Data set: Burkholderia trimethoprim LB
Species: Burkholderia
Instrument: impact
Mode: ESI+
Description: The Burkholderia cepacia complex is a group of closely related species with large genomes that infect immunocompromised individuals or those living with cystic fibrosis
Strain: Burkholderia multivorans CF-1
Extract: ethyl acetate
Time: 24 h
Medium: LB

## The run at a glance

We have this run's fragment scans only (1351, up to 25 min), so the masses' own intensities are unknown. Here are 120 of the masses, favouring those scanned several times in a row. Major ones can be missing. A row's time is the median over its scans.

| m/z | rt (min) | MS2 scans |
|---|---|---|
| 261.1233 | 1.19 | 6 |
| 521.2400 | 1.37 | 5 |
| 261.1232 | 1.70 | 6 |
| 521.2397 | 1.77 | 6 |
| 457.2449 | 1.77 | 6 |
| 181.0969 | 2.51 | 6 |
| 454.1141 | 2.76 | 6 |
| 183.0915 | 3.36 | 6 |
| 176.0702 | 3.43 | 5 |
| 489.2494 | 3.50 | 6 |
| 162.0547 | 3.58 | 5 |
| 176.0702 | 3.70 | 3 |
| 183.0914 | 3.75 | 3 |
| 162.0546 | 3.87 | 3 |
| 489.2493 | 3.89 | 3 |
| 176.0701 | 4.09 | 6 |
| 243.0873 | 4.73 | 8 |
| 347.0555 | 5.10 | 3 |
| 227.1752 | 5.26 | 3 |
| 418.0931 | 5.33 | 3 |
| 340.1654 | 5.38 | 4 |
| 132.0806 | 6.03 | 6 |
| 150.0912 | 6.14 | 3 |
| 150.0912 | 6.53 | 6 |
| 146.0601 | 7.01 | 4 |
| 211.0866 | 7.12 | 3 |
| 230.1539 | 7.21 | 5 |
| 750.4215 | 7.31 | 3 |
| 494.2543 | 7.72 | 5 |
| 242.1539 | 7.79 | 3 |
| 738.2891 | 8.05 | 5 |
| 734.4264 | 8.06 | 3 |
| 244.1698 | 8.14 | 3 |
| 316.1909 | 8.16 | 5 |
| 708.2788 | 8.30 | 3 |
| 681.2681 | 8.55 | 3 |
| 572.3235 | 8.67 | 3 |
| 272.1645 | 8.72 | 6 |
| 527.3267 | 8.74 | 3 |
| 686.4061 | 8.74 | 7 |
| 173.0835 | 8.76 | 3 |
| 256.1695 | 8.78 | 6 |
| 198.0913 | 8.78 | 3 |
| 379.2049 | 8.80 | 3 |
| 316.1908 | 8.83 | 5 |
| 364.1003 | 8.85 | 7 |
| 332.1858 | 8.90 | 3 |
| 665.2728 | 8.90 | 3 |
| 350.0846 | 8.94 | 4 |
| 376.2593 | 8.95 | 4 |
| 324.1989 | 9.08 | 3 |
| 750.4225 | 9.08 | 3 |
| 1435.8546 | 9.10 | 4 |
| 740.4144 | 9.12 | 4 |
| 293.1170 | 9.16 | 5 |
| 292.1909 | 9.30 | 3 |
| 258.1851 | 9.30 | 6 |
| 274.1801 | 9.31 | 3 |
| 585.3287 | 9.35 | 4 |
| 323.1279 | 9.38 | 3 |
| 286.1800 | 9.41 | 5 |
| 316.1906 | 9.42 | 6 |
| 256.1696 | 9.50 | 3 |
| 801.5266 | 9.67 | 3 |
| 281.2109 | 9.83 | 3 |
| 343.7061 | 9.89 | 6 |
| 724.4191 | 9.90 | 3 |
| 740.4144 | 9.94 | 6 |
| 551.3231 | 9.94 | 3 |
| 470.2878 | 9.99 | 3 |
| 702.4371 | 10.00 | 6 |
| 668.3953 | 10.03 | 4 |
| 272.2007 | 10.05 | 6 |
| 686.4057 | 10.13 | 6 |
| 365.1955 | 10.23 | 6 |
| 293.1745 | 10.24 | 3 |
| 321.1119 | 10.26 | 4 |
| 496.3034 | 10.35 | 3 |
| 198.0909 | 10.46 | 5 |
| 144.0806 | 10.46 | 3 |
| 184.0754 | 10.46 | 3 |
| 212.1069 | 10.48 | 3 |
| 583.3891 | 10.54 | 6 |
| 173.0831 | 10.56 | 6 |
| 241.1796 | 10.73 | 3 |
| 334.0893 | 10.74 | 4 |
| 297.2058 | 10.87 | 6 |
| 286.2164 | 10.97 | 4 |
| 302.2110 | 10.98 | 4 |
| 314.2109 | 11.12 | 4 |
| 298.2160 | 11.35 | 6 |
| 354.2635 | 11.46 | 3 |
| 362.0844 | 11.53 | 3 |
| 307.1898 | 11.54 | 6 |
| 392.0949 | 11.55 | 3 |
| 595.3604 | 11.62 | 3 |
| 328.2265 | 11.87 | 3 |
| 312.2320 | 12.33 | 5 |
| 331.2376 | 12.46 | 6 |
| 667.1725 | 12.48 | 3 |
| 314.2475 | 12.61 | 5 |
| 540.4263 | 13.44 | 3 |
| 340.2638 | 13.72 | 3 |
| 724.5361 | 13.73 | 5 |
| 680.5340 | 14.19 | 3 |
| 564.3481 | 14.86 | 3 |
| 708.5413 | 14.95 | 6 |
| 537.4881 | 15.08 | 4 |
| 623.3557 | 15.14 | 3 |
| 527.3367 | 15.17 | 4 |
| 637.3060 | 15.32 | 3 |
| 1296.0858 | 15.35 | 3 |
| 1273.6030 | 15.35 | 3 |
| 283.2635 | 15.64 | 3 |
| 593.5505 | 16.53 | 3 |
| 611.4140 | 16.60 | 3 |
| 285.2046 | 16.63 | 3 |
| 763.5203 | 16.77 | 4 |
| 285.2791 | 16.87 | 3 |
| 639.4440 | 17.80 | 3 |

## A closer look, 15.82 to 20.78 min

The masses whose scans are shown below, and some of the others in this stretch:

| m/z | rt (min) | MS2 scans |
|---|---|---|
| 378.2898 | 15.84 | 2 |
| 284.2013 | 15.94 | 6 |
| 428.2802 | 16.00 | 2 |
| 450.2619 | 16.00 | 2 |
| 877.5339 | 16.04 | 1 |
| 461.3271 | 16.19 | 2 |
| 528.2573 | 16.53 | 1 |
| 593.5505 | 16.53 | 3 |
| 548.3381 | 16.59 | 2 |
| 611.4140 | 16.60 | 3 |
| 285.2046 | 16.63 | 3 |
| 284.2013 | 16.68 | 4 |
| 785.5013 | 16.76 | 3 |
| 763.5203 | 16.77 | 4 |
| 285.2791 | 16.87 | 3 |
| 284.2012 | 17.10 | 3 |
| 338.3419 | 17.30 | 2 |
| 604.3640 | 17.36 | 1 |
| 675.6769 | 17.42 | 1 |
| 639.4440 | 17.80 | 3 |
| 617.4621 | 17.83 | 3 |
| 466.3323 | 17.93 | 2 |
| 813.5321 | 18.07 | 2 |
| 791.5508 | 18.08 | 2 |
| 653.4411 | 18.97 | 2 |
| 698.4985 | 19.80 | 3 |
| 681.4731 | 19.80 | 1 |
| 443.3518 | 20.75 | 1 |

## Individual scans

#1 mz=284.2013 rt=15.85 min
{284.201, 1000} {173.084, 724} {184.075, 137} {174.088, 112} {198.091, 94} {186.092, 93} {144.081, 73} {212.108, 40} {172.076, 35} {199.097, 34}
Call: Tentatively 3-methyl-2-[(E)-non-2-enyl]-1H-quinolin-4-one, CCCCCCC=CCc1[nH]c2ccccc2c(=O)c1C (C19H25NO, [M+H]+). Likely class: Quinolines and derivatives.
Structure candidates for C19H25NO [M+H]+, most likely first:
  3-methyl-2-[(E)-non-2-enyl]-1H-quinolin-4-one, CCCCCCC=CCc1[nH]c2ccccc2c(=O)c1C 0.62
  2-methyl-3-[(Z)-non-2-enyl]-1H-quinolin-4-one, CCCCCCC=CCc1c(C)[nH]c2ccccc2c1=O 0.06
  something else 0.32
Assigned peaks:
  144.081 C10H10N+
  172.076 C11H10NO+
  173.084 C11H11NO+•
  184.075 C12H10NO+
  186.092 C12H12NO+
  198.091 C13H12NO+
  284.201 C19H26NO+ (precursor)

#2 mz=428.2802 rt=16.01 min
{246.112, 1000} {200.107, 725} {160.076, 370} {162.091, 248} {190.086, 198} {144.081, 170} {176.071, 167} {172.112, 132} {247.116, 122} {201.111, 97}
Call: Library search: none. Ranked ion formulas (unconfirmed): C26H38NO4+ 0.64. Assuming C26H38NO4+: assigned ions: 246.112 C14H16NO3+, 200.107 C13H14NO+, 190.086 C11H12NO2+, 176.071 C10H10NO2+, 172.112 C12H14N+, 162.091 C10H12NO+, 160.076 C10H10NO+, 144.081 C10H10N+.

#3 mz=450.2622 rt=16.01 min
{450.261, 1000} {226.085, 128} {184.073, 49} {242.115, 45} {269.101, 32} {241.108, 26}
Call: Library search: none. Ranked ion formulas (unconfirmed): C21H41NO7P+ 0.14.

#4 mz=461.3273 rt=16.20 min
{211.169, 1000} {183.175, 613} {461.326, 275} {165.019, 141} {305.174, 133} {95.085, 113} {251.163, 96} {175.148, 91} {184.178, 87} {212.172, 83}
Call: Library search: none. Ranked ion formulas (unconfirmed): C28H45O5+ 0.76. Assuming C28H45O5+: fragments: 305.174 C18H25O4+, 251.163 C15H23O3+, 211.169 C13H23O2+, 183.175 C12H23O+, 175.148 C13H19+, 165.019 C8H5O4+, 95.085 C7H11+.

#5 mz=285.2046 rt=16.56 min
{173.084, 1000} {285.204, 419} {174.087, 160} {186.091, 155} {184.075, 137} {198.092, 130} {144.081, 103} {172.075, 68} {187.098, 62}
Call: Ion C19H26NO+, likely [M+H]+ of C19H25NO; structure open. Likely class: Quinolines and derivatives. The selected precursor is its M+1 isotope peak.

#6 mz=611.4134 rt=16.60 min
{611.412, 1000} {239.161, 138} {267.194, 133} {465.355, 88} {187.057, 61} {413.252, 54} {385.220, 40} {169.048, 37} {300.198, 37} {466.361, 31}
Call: [M+Na]+ of C32H60O9; a weak lead is CCCCCCCCCCCC(CC(=O)OC(CCCCCCCCC)CC(=O)O)OC1OC(C)C(O)C(O)C1O or something close to it. Likely class: Fatty Acyls.
Structure candidates for C32H60O9 [M+Na]+, most likely first:
  CCCCCCCCCCCC(CC(=O)OC(CCCCCCCCC)CC(=O)O)OC1OC(C)C(O)C(O)C1O 0.36
  CCCCCCCCCCCC(CC(=O)O)OC(=O)CC(CCCCCCCCC)OC1OC(C)C(O)C(O)C1O (in silico) 0.09
  something else 0.55
Assigned peaks:
  169.048 C8H9O4+
  187.057 C6H12NaO5+
  239.161 C12H24NaO3+
  385.220 C18H34NaO7+
  465.355 C26H50NaO5+
  611.412 C32H60NaO9+ (precursor)

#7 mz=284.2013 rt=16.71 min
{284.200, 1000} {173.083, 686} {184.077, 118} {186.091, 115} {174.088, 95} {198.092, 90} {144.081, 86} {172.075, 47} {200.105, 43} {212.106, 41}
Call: Tentatively 3-methyl-2-[(E)-non-2-enyl]-1H-quinolin-4-one, CCCCCCC=CCc1[nH]c2ccccc2c(=O)c1C (C19H25NO, [M+H]+).
Structure candidates for C19H25NO [M+H]+, most likely first:
  3-methyl-2-[(E)-non-2-enyl]-1H-quinolin-4-one, CCCCCCC=CCc1[nH]c2ccccc2c(=O)c1C 0.62
  2-methyl-3-[(Z)-non-2-enyl]-1H-quinolin-4-one, CCCCCCC=CCc1c(C)[nH]c2ccccc2c1=O 0.06
  something else 0.32
Assigned peaks:
  144.081 C10H10N+
  172.075 C11H10NO+
  173.083 C11H11NO+•
  186.091 C12H12NO+
  198.092 C13H12NO+
  212.106 C14H14NO+
  284.200 C19H26NO+ (precursor)

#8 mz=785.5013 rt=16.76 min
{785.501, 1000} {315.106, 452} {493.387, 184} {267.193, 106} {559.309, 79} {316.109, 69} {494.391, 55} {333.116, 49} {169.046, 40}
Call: [M+Na]+ of C40H74O13; probably CCCCCCCCCCCC(CC(=O)O)OC(=O)CC(CCCCCCCCCCC)OC1OC(C)C(O)C(O)C1OC1OC(C)C(O)C(O)C1O or a near isomer. Likely class: Fatty Acyls.
Assigned peaks:
  169.046 C6H10NaO4+
  267.193 C14H28NaO3+
  315.106 C12H20NaO8+
  333.116 C12H22NaO9+
  785.501 C40H74NaO13+ (precursor)

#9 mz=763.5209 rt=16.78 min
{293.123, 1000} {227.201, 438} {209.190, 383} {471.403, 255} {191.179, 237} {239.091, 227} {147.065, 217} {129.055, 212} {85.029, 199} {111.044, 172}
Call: Elutes with scan 8, and the two masses fit one molecule, C40H74O13, as [M+Na]+ there and [M+H]+ here. [M+H]+ of C40H74O13; a weak lead is CCCCCCCCCCCC(CC(=O)O)OC(=O)CC(CCCCCCCCCCC)OC1OC(C)C(O)C(O)C1OC1OC(C)C(O)C(O)C1O or something close to it.
Assigned peaks:
  85.029 C4H5O2+
  111.044 C6H7O2+
  129.055 C6H9O3+
  147.065 C6H11O4+
  191.179 C14H23+
  209.190 C14H25O+
  227.201 C14H27O2+
  239.091 C12H15O5+
  293.123 C12H21O8+
  471.403 C28H55O5+

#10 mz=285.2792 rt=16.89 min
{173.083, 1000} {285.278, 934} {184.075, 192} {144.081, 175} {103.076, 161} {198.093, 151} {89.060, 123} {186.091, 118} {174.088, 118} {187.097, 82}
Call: Best ion formula, uncertain: C18H37O2+.

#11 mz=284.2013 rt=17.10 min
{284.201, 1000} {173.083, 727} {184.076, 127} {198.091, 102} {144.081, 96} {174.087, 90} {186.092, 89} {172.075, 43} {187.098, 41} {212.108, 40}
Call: Tentatively 3-methyl-2-[(E)-non-2-enyl]-1H-quinolin-4-one, CCCCCCC=CCc1[nH]c2ccccc2c(=O)c1C (C19H25NO, [M+H]+). Likely class: Quinolines and derivatives.
Structure candidates for C19H25NO [M+H]+, most likely first:
  3-methyl-2-[(E)-non-2-enyl]-1H-quinolin-4-one, CCCCCCC=CCc1[nH]c2ccccc2c(=O)c1C 0.62
  2-methyl-3-[(Z)-non-2-enyl]-1H-quinolin-4-one, CCCCCCC=CCc1c(C)[nH]c2ccccc2c1=O 0.06
  something else 0.32
Assigned peaks:
  144.081 C10H10N+
  172.075 C11H10NO+
  173.083 C11H11NO+•
  184.076 C12H10NO+
  186.092 C12H12NO+
  198.091 C13H12NO+
  212.108 C14H14NO+
  284.201 C19H26NO+ (precursor)

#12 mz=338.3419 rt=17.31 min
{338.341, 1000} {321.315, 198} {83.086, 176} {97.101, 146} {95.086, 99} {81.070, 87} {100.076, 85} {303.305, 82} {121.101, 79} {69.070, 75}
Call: Ion C22H44NO+, likely [M+H]+ of C22H43NO; structure open. Likely class: Fatty Acyls.
Assigned peaks:
  69.070 C5H9+
  81.070 C6H9+
  83.086 C6H11+
  95.086 C7H11+
  97.101 C7H13+
  100.076 C5H10NO+
  121.101 C9H13+
  303.305 C22H39+
  321.315 C22H41O+
  338.341 C22H44NO+ (precursor)

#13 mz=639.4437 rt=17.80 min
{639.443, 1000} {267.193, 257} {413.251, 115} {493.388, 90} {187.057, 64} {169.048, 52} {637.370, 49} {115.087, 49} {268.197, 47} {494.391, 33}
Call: [M+Na]+ of C34H64O9; a weak lead is CCCCCCCCCCCC(CC(=O)O)OC(=O)CC(CCCCCCCCCCC)OC1OC(C)C(O)C(O)C1O or something close to it.
Structure candidates for C34H64O9 [M+Na]+, most likely first:
  CCCCCCCCCCCC(CC(=O)O)OC(=O)CC(CCCCCCCCCCC)OC1OC(C)C(O)C(O)C1O 0.35
  something else 0.65
Assigned peaks:
  169.048 C6H10NaO4+
  187.057 C6H12NaO5+
  267.193 C14H28NaO3+
  413.251 C20H38NaO7+
  493.388 C30H53O5+
  639.443 C34H64NaO9+ (precursor)

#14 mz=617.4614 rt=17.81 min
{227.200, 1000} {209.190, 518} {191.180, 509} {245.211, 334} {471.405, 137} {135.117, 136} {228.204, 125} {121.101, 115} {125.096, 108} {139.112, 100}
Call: Elutes with scan 13, and together they fit one molecule, C34H64O9, as [M+Na]+ there and [M+H]+ here. [M+H]+ of C34H64O9; a weak lead is CCCCCCCCCCCC(CC(=O)O)OC(=O)CC(CCCCCCCCCCC)OC1OC(C)C(O)C(O)C1O or something close to it. Likely class: Fatty Acyls.
Structure candidates for C34H64O9 [M+H]+, most likely first:
  CCCCCCCCCCCC(CC(=O)O)OC(=O)CC(CCCCCCCCCCC)OC1OC(C)C(O)C(O)C1O 0.27
  something else 0.73
Assigned peaks:
  121.101 C9H13+
  125.096 C8H13O+
  135.117 C10H15+
  139.112 C9H15O+
  191.180 C14H23+
  209.190 C14H25O+
  227.200 C14H27O2+
  245.211 C14H29O3+
  471.405 C28H55O5+

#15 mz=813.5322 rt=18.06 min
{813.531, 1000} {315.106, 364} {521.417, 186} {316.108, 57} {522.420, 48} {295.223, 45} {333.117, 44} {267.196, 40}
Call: Ion C42H78NaO13+, likely [M+Na]+ of C42H78O13; structure open.
Structure candidates for C42H78O13 [M+Na]+, most likely first:
  CCCCCCCCCCCCCC(CC(=O)O)OC(=O)CC(CCCCCCCCCCC)OC1OC(C)C(O)C(O)C1OC1OC(C)C(O)C(O)C1O (in silico) 0.08
  CCCCCCCCCCCCCC(CC(=O)OC(CCCCCCCCCCC)CC(=O)O)OC1OC(C)C(O)C(O)C1OC1OC(C)C(O)C(O)C1O (in silico) 0.05
  something else 0.87
Assigned peaks:
  267.196 C16H27O3+
  521.417 C30H58NaO5+
  813.531 C42H78NaO13+ (precursor)

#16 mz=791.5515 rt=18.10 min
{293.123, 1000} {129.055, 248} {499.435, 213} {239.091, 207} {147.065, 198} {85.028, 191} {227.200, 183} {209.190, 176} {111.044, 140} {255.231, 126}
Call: Comes out with scan 15, and the two masses fit one molecule, C42H78O13, as [M+Na]+ there and [M+H]+ here. So this ion is probably C42H79O13+.
Structure candidates for C42H78O13 [M+H]+, most likely first:
  CCCCCCCCCCCCCC(CC(=O)O)OC(=O)CC(CCCCCCCCCCC)OC1OC(C)C(O)C(O)C1OC1OC(C)C(O)C(O)C1O (in silico) 0.09
  CCCCCCCCCCCCCC(CC(=O)OC(CCCCCCCCCCC)CC(=O)O)OC1OC(C)C(O)C(O)C1OC1OC(C)C(O)C(O)C1O (in silico) 0.03
  something else 0.88
Assigned peaks:
  85.028 C4H5O2+
  111.044 C6H7O2+
  129.055 C6H9O3+
  147.065 C6H11O4+
  209.190 C14H25O+
  227.200 C14H27O2+
  239.091 C12H15O5+
  255.231 C16H31O2+
  293.123 C12H21O8+
  499.435 C30H59O5+

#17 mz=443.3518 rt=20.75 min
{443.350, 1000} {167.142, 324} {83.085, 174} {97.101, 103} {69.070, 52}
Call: Ion formula C29H47O3+; adduct and structure open.
Structure candidates for C29H46O3 [M+H]+, most likely first:
  CCCCC1CCC(C(=O)Oc2ccc(OCCCC3CCC(CCC)CC3)cc2)CC1 0.07
  CCCCC1CCC(C(=O)Oc2ccc(OCCCC3CCCCC3CCC)cc2)CC1 0.05
  CCCC1CCC(C2CCC(C(=O)Oc3ccc(CCCCCCOC)cc3)CC2)CC1 0.03
  something else 0.85
Assigned peaks:
  69.070 C5H9+
  83.085 C6H11+
  97.101 C7H13+
  167.142 C11H19O+
  443.350 C29H47O3+ (precursor)

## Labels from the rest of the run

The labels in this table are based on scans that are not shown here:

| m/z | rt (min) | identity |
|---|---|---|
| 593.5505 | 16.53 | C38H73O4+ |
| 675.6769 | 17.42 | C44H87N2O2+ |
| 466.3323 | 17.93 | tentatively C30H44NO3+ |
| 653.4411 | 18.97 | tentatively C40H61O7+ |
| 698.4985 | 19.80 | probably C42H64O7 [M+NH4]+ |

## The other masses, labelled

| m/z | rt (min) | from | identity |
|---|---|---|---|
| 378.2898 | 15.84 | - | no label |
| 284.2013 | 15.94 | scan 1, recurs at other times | tentatively 3-methyl-2-[(E)-non-2-enyl]-1H-quinolin-4-one, C19H25NO [M+H]+ (perhaps background, or a peak's tail) |
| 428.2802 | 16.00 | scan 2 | no label |
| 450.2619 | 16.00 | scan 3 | no label |
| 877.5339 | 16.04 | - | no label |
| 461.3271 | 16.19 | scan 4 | no label |
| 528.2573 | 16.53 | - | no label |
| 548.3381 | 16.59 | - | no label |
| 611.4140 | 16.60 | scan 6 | tentatively CCCCCCCCCCCC(CC(=O)OC(CCCCCCCCC)CC(=O)O)OC1OC(C)C(O)C(O)C1O or an isomer, C32H60O9 [M+Na]+ |
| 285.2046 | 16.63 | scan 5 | perhaps an isotope peak of C19H26NO+ |
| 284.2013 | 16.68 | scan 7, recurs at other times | tentatively 3-methyl-2-[(E)-non-2-enyl]-1H-quinolin-4-one, C19H25NO [M+H]+ (perhaps background, or a peak's tail) |
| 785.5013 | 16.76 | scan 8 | likely CCCCCCCCCCCC(CC(=O)O)OC(=O)CC(CCCCCCCCCCC)OC1OC(C)C(O)C(O)C1OC1OC(C)C(O)C(O)C1O or an isomer, C40H74O13 [M+Na]+ |
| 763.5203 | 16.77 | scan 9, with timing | probably [M+H]+ of the molecule that gives 785.5013 (C40H74O13) |
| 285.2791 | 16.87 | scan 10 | tentatively C18H37O2+ |
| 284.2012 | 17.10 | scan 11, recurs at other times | tentatively 3-methyl-2-[(E)-non-2-enyl]-1H-quinolin-4-one, C19H25NO [M+H]+ (perhaps background, or a peak's tail) |
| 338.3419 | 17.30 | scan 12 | probably C22H43NO [M+H]+ |
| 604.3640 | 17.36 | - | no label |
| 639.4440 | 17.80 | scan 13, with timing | probably [M+Na]+ of the molecule that gives 617.4621 (C34H64O9) |
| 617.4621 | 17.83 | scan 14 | tentatively CCCCCCCCCCCC(CC(=O)O)OC(=O)CC(CCCCCCCCCCC)OC1OC(C)C(O)C(O)C1O or an isomer, C34H64O9 [M+H]+ |
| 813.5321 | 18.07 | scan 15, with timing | probably [M+Na]+ of the molecule that gives 791.5508 (C42H78O13) |
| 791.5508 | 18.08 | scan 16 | probably C42H78O13 [M+H]+ |
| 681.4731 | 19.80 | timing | probably [M+H]+ of the molecule that gives 698.4985 (C42H64O7) |
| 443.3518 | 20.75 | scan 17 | C29H47O3+ |

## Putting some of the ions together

- At 16.76 min, 2 masses probably come from one molecule, likely CCCCCCCCCCCC(CC(=O)O)OC(=O)CC(CCCCCCCCCCC)OC1OC(C)C(O)C(O)C1OC1OC(C)C(O)C(O)C1O or an isomer (C40H74O13): 785.5013 [M+Na]+ and 763.5203 [M+H]+.
- At 17.83 min, 2 masses probably come from one molecule, tentatively CCCCCCCCCCCC(CC(=O)O)OC(=O)CC(CCCCCCCCCCC)OC1OC(C)C(O)C(O)C1O or an isomer (C34H64O9): 617.4621 [M+H]+ and 639.4440 [M+Na]+.
- At 18.08 min, 2 masses probably come from one molecule, C42H78O13: 791.5508 [M+H]+ and 813.5321 [M+Na]+.
- At 19.80 min, 2 masses probably come from one molecule, C42H64O7: 698.4985 [M+NH4]+ and 681.4731 [M+H]+.